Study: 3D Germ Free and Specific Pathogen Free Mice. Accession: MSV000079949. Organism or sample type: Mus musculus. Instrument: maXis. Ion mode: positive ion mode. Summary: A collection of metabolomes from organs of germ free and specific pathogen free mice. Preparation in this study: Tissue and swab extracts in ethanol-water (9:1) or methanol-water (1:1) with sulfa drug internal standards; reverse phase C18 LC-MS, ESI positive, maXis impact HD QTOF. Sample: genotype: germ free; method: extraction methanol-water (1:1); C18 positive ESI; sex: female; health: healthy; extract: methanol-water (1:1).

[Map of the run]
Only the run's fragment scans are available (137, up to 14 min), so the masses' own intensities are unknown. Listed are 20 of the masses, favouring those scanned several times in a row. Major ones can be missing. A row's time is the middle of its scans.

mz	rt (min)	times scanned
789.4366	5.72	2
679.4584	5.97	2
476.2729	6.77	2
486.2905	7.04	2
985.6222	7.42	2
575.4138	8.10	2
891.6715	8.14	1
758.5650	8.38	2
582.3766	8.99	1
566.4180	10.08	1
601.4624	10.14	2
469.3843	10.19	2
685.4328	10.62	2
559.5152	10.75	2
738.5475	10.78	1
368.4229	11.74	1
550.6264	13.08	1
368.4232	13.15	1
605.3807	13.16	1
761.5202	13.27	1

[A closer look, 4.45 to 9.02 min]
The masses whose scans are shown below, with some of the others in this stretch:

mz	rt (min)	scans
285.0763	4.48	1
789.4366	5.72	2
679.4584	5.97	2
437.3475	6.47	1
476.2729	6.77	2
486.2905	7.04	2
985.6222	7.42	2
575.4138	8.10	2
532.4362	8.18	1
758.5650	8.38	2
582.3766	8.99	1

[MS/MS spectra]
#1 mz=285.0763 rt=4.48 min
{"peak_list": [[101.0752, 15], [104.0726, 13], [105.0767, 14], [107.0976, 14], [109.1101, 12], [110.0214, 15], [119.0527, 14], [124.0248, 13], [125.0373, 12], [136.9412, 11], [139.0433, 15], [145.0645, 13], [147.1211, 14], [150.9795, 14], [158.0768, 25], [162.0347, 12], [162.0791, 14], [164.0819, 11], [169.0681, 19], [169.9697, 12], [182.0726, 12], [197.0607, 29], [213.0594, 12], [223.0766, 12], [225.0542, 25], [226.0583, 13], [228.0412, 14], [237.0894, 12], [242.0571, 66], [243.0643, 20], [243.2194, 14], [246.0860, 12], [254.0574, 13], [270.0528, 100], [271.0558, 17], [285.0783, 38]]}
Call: C16H13O5+; most likely C16H12O5 as [M+H]+. No structure assigned.

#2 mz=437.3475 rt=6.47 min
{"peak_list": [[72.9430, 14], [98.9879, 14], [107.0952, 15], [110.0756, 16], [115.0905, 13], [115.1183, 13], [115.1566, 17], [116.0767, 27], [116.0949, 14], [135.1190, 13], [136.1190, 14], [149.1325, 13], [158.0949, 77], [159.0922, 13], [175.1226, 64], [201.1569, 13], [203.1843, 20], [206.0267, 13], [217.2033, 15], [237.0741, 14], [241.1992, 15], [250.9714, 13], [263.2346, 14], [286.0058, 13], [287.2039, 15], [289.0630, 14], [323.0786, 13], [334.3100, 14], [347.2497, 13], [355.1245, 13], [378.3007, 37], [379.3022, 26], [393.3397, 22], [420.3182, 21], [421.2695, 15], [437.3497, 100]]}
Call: Best ion formula, uncertain: C24H45N4O3+. Much of the strong signal is not assigned to this ion.

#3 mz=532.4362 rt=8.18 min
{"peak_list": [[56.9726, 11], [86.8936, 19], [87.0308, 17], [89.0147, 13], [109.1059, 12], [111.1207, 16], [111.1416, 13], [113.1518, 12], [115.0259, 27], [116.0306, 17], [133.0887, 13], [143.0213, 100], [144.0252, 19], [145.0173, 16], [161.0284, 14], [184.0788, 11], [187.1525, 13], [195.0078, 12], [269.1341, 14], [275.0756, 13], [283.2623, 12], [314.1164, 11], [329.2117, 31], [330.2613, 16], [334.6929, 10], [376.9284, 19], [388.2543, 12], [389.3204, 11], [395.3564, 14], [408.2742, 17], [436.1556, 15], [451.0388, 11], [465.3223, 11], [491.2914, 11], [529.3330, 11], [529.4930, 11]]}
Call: Best ion formula, uncertain: C33H58NO4+. Much of the strong signal is not assigned to this ion.

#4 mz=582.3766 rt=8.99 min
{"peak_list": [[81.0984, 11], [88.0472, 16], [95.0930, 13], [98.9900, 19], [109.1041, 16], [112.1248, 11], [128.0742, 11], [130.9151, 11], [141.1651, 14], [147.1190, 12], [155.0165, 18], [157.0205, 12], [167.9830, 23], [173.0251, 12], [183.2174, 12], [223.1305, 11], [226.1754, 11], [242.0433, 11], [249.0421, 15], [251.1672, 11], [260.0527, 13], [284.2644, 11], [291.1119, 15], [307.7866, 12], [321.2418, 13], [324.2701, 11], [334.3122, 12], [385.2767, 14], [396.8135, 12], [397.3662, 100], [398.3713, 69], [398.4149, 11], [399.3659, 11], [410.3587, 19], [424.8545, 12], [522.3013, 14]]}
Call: Best ion formula, uncertain: C28H57NO9P+. A better scan would help confirm this.

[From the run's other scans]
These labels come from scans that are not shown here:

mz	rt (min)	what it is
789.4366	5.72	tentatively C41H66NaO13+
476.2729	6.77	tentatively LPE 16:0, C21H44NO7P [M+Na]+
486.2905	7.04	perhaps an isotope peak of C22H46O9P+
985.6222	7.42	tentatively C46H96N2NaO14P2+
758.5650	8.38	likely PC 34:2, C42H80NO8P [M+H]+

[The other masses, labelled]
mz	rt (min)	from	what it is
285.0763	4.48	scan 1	probably C16H12O5 [M+H]+
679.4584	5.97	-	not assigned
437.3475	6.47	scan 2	tentatively C24H45N4O3+ (the spectrum may be mixed)
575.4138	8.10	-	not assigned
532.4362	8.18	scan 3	tentatively C33H58NO4+ (the spectrum may be mixed)
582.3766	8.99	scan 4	tentatively C28H57NO9P+